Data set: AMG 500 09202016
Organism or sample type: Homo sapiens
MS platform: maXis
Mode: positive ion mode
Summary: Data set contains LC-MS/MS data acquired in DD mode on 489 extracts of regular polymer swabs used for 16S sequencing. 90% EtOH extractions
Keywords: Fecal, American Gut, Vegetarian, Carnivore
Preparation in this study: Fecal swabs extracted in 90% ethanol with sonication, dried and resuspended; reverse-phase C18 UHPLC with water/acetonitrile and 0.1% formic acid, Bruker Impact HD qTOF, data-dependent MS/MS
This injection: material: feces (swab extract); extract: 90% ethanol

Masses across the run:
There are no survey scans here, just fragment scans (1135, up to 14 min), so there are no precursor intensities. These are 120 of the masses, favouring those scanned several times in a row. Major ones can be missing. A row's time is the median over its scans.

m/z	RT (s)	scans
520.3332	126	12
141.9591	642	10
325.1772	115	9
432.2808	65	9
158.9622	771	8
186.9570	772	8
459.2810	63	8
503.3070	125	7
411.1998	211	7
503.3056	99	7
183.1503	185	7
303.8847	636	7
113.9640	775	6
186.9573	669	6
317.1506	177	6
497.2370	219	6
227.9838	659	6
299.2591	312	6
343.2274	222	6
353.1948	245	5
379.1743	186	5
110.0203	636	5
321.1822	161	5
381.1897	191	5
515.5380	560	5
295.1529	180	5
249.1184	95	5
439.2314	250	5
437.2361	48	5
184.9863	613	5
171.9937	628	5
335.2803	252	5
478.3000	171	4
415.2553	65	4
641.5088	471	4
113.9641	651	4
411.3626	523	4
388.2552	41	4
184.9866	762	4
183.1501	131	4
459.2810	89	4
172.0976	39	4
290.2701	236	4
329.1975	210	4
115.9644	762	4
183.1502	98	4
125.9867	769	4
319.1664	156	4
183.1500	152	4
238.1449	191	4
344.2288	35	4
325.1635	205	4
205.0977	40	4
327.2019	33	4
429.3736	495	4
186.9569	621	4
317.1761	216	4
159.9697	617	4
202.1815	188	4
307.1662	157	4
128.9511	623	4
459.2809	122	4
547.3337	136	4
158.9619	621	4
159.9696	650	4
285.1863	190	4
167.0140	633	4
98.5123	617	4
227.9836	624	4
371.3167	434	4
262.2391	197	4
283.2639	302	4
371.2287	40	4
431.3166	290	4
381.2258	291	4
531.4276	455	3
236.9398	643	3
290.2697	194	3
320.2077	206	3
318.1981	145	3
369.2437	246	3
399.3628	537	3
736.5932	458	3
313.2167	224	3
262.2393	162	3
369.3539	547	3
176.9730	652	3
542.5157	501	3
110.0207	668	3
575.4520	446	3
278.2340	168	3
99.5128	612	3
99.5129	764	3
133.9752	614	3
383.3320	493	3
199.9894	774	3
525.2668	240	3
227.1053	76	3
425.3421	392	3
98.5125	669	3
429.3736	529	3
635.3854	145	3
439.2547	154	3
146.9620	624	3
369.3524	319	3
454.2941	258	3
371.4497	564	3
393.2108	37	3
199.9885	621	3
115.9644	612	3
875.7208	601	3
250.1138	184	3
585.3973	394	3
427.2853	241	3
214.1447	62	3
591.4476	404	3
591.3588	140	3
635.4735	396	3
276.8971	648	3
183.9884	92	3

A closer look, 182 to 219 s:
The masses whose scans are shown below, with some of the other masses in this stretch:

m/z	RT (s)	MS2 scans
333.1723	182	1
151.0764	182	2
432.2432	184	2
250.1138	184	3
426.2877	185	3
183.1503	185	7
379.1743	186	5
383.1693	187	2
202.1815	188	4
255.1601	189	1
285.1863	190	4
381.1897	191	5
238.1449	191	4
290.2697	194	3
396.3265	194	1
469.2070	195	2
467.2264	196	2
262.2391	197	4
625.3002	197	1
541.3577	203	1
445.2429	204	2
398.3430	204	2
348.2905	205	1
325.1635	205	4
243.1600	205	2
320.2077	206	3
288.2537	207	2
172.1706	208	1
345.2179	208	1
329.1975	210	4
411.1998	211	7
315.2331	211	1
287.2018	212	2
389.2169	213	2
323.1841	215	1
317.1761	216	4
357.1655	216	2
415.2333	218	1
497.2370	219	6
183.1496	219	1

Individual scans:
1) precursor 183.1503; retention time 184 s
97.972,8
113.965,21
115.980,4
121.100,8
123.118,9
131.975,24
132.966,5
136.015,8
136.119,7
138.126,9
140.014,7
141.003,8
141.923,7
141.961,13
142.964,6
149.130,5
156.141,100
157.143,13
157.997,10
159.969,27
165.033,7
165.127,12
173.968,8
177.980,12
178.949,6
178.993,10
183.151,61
The ion is C10H19N2O+. This scan alone may not settle the call. Much of the strong signal is not assigned to this ion.

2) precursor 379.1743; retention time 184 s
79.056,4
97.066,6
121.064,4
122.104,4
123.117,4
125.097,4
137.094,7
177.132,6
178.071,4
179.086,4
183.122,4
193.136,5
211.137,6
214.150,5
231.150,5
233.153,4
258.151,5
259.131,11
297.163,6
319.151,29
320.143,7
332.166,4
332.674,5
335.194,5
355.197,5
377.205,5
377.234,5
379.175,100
Fragments with one fitting formula: 123.117 C9H15+, 97.066 C6H9O+.

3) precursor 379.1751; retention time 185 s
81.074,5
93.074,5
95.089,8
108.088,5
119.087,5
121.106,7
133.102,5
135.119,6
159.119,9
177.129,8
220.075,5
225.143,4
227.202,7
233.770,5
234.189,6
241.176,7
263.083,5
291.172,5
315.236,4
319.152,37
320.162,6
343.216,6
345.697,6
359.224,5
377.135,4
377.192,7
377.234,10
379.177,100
Mass differences fit C2H4O2 to 319.152. Fragments with one fitting formula: 133.102 C10H13+.

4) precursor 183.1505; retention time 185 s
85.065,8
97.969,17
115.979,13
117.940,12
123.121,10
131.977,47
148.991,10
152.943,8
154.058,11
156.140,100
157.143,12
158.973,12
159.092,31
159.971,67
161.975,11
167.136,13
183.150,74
The ion is C10H19N2O+. This scan alone may not settle the call. Much of the strong signal is not assigned to this ion.

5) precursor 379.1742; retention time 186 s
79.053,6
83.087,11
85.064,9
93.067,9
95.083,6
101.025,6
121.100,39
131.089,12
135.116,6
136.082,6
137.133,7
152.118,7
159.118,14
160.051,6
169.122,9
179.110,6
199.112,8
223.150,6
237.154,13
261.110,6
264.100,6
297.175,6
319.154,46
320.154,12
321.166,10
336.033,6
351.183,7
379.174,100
The ion is C18H28NaO7+. This scan alone may not settle the call.

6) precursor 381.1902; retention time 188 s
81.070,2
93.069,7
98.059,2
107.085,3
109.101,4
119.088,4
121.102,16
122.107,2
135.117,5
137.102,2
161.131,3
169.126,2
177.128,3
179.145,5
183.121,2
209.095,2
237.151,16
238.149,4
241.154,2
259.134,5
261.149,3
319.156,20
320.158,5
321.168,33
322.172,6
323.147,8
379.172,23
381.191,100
Ion C18H30NaO7+, likely [M+Na]+ of C18H30O7; structure open.
Peak formulas, by exact mass:
  m/z 81.070 C6H9+
  m/z 93.069 C7H9+
  m/z 107.085 C8H11+
  m/z 109.101 C8H13+
  m/z 121.102 C9H13+
  m/z 135.117 C10H15+
  m/z 177.128 C12H17O+
  m/z 209.095 C15H13O+
  m/z 259.134 C16H19O3+
  m/z 261.149 C16H21O3+
  m/z 321.168 C16H26NaO5+ (C2H4O2 lost)
  m/z 323.147 C15H24NaO6+ (C3H6O lost)
  m/z 381.191 C18H30NaO7+ precursor
Possible structures for C18H30O7 [M+Na]+ (probability):
  2-[6-(2,4-diacetyloxybutyl)-3-methyloxan-2-yl]ethyl acetate, CC(=O)OCCC(CC1CCC(C)C(CCOC(C)=O)O1)OC(C)=O: 0.16
  not listed: 0.84

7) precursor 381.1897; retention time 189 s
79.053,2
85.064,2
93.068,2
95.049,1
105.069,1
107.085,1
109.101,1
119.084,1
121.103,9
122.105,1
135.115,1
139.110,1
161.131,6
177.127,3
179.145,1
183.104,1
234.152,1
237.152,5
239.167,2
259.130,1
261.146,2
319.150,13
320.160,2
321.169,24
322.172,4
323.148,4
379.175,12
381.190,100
Ion C18H30NaO7+, likely [M+Na]+ of C18H30O7; structure open.
Peak formulas, by exact mass:
  m/z 95.049 C6H7O+
  m/z 105.069 C8H9+
  m/z 109.101 C8H13+
  m/z 139.110 C7H16NaO+
  m/z 177.127 C12H17O+
  m/z 259.130 C14H20NaO3+
  m/z 261.146 C14H22NaO3+
  m/z 319.150 C16H24NaO5+ (C2H6O2 lost)
  m/z 381.190 C18H30NaO7+ precursor
Possible structures for C18H30O7 [M+Na]+ (probability):
  2-[6-(2,4-diacetyloxybutyl)-3-methyloxan-2-yl]ethyl acetate, CC(=O)OCCC(CC1CCC(C)C(CCOC(C)=O)O1)OC(C)=O: 0.16
  not listed: 0.84

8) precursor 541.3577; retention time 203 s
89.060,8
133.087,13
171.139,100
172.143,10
[M+H]+ of C26H52O11; best candidate, uncertain: CCCCCCCC(=O)OCCOCCOCCOCCOCCOCCOCCOCCOCCO. Likely class: Fatty Acyls.
Peak formulas, by exact mass:
  m/z 89.060 C4H9O2+
  m/z 133.087 C6H13O3+
  m/z 171.139 C10H19O2+
Possible structures for C26H52O11 [M+H]+ (probability):
  CCCCCCCC(=O)OCCOCCOCCOCCOCCOCCOCCOCCOCCO: 0.52
  CCCCC(CC)C(=O)OCCOCCOCCOCCOCCOCCOCCOCCOCCO: 0.14
  not listed: 0.34

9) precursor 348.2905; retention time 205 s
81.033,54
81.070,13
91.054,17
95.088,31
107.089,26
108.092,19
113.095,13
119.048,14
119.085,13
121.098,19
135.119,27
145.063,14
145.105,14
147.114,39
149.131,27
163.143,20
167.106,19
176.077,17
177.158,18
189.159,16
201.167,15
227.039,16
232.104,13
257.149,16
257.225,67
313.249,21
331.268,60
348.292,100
Tentative composition C22H38NO2+.

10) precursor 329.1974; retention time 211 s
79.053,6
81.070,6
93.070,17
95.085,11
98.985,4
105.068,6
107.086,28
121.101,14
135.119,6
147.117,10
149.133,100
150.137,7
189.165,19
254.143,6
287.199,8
Ion C17H29O6+, likely [M+H]+ of C17H28O6; structure open.
Peak formulas, by exact mass:
  m/z 81.070 C6H9+
  m/z 93.070 C7H9+
  m/z 95.085 C7H11+
  m/z 107.086 C8H11+
  m/z 121.101 C9H13+
  m/z 147.117 C11H15+
  m/z 149.133 C11H17+
  m/z 189.165 C14H21+

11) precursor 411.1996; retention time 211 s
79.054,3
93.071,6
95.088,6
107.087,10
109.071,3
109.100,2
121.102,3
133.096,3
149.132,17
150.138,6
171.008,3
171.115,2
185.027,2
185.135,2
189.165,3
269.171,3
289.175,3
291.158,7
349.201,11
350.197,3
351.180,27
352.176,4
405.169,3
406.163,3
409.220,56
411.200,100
Ion C19H32NaO8+, likely [M+Na]+ of C19H32O8; structure open.

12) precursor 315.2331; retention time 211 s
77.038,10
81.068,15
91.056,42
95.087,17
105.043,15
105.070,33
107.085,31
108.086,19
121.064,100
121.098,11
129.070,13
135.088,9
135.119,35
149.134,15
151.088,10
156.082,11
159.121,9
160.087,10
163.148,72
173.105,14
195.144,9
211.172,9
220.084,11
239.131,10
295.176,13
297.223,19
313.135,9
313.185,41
Ion C21H31O2+, likely [M+H]+ of C21H30O2; structure open.

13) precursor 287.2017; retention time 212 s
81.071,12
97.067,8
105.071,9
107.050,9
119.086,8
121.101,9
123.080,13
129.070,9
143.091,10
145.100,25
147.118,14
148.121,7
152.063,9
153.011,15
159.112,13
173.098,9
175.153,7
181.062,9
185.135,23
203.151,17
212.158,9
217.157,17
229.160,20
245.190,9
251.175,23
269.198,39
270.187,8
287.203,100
Mass differences fit C2H2O to 245.190. Fragments with one fitting formula: 147.118 C11H15+, 129.070 C10H9+, 121.101 C9H13+, 119.086 C9H11+, 81.071 C6H9+.

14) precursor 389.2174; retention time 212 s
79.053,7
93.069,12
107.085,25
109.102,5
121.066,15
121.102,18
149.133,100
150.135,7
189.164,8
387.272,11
Elutes with scan 11, and together they fit one molecule, C19H32O8, as [M+Na]+ there and [M+H]+ here. The ion is then C19H33O8+.
Peak formulas, by exact mass:
  m/z 107.085 C8H11+
  m/z 109.102 C8H13+
  m/z 121.102 C9H13+
  m/z 149.133 C11H17+
  m/z 189.164 C14H21+

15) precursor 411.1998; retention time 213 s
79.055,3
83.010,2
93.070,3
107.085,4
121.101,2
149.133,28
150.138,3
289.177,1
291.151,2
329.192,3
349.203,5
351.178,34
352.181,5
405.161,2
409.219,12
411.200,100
Ion C19H32NaO8+, likely [M+Na]+ of C19H32O8; structure open. Likely class: Carboxylic acids and derivatives.
Peak formulas, by exact mass:
  m/z 79.055 C6H7+
  m/z 83.010 C2H4NaO2+
  m/z 93.070 C7H9+
  m/z 107.085 C8H11+
  m/z 121.101 C9H13+
  m/z 149.133 C11H17+
  m/z 289.177 C16H26NaO3+
  m/z 329.192 C15H30NaO6+ (C4H2O2 lost)
  m/z 351.178 C17H28NaO6+ (C2H4O2 lost)
  m/z 411.200 C19H32NaO8+ precursor

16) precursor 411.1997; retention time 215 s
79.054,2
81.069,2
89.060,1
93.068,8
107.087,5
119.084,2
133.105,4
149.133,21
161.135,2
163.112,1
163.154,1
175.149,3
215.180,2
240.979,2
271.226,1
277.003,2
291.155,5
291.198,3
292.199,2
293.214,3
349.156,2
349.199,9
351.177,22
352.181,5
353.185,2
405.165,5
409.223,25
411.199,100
Tentative composition C19H32NaO8+. This scan alone may not settle the call.
Peak formulas, by exact mass:
  m/z 79.054 C6H7+
  m/z 81.069 C6H9+
  m/z 89.060 C4H9O2+
  m/z 149.133 C11H17+
  m/z 163.112 C11H15O+
  m/z 175.149 C13H19+
  m/z 215.180 C16H23+
  m/z 271.226 C16H31O3+
  m/z 349.199 C18H30NaO5+ (CH2O3 lost)
  m/z 351.177 C17H28NaO6+ (C2H4O2 lost)
  m/z 411.199 C19H32NaO8+ precursor

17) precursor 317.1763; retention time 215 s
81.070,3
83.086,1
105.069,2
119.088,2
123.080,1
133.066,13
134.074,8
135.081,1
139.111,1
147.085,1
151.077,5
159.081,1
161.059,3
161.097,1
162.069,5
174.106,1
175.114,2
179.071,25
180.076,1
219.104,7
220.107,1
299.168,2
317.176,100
Ion C19H25O4+, likely [M+H]+ of C19H24O4; structure open.
Peak formulas, by exact mass:
  m/z 81.070 C6H9+
  m/z 83.086 C6H11+
  m/z 105.069 C8H9+
  m/z 123.080 C8H11O+
  m/z 133.066 C9H9O+
  m/z 134.074 C9H10O+•
  m/z 135.081 C9H11O+
  m/z 139.111 C9H15O+
  m/z 159.081 C11H11O+
  m/z 161.059 C10H9O2+
  m/z 161.097 C11H13O+
  m/z 179.071 C10H11O3+
  m/z 317.176 C19H25O4+ precursor

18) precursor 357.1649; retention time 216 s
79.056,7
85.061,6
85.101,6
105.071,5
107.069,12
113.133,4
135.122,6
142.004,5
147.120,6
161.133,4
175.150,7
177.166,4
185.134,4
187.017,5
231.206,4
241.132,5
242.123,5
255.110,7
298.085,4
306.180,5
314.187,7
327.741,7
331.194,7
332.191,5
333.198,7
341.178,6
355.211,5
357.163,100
Fragments with one fitting formula: 161.133 C12H17+, 113.133 C8H17+, 85.101 C6H13+.

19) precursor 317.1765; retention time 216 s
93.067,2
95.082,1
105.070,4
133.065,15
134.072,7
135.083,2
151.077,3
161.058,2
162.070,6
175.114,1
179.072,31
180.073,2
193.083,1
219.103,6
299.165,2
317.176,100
Tentative composition C19H25O4+. This scan alone may not settle the call.

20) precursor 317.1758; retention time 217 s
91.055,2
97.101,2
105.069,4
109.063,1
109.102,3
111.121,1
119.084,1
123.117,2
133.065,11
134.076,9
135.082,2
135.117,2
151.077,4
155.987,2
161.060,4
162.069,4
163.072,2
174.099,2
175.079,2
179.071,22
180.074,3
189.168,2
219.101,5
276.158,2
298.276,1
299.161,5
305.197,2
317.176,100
The ion is C19H25O4+.
Peak formulas, by exact mass:
  m/z 91.055 C7H7+
  m/z 97.101 C7H13+
  m/z 105.069 C8H9+
  m/z 109.102 C8H13+
  m/z 123.117 C9H15+
  m/z 133.065 C9H9O+
  m/z 135.117 C10H15+
  m/z 161.060 C10H9O2+
  m/z 179.071 C10H11O3+
  m/z 219.101 C13H15O3+ (C6H10O lost)
  m/z 317.176 C19H25O4+ precursor

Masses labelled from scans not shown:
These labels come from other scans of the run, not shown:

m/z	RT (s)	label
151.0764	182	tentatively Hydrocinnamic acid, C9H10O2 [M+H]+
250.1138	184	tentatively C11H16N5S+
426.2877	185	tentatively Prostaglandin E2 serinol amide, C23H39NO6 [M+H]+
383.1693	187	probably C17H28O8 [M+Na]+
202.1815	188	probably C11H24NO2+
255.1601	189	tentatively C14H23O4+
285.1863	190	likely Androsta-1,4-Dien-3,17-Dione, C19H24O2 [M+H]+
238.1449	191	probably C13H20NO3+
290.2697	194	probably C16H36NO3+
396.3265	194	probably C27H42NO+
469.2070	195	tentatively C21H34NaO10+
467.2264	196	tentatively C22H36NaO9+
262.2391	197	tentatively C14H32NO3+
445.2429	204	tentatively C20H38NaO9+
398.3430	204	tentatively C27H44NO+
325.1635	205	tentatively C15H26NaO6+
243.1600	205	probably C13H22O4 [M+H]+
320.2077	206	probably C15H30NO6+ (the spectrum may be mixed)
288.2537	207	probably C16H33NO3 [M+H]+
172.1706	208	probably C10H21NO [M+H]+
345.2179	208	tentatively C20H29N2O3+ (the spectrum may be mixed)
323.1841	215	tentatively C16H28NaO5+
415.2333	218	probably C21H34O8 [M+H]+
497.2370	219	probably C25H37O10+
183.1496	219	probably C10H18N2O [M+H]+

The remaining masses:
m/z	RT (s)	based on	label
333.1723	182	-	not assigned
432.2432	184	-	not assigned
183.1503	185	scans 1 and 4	probably C10H19N2O+ (the spectrum may be mixed)
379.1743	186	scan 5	probably C18H28NaO7+
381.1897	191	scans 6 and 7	probably C18H30O7 [M+Na]+
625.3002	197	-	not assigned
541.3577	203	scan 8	tentatively CCCCCCCC(=O)OCCOCCOCCOCCOCCOCCOCCOCCOCCO, C26H52O11 [M+H]+, usually a lab contaminant
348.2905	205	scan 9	tentatively C22H38NO2+
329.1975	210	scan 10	probably C17H28O6 [M+H]+
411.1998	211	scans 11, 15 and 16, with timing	probably [M+Na]+ of the molecule that gives 389.2169 (C19H32O8)
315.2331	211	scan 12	probably C21H30O2 [M+H]+
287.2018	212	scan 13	not assigned
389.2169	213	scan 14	probably C19H32O8 [M+H]+
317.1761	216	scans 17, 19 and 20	probably C19H24O4 [M+H]+
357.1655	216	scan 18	not assigned

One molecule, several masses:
- At 213 s, 2 masses probably come from one molecule, C19H32O8: 389.2169 [M+H]+ and 411.1998 [M+Na]+.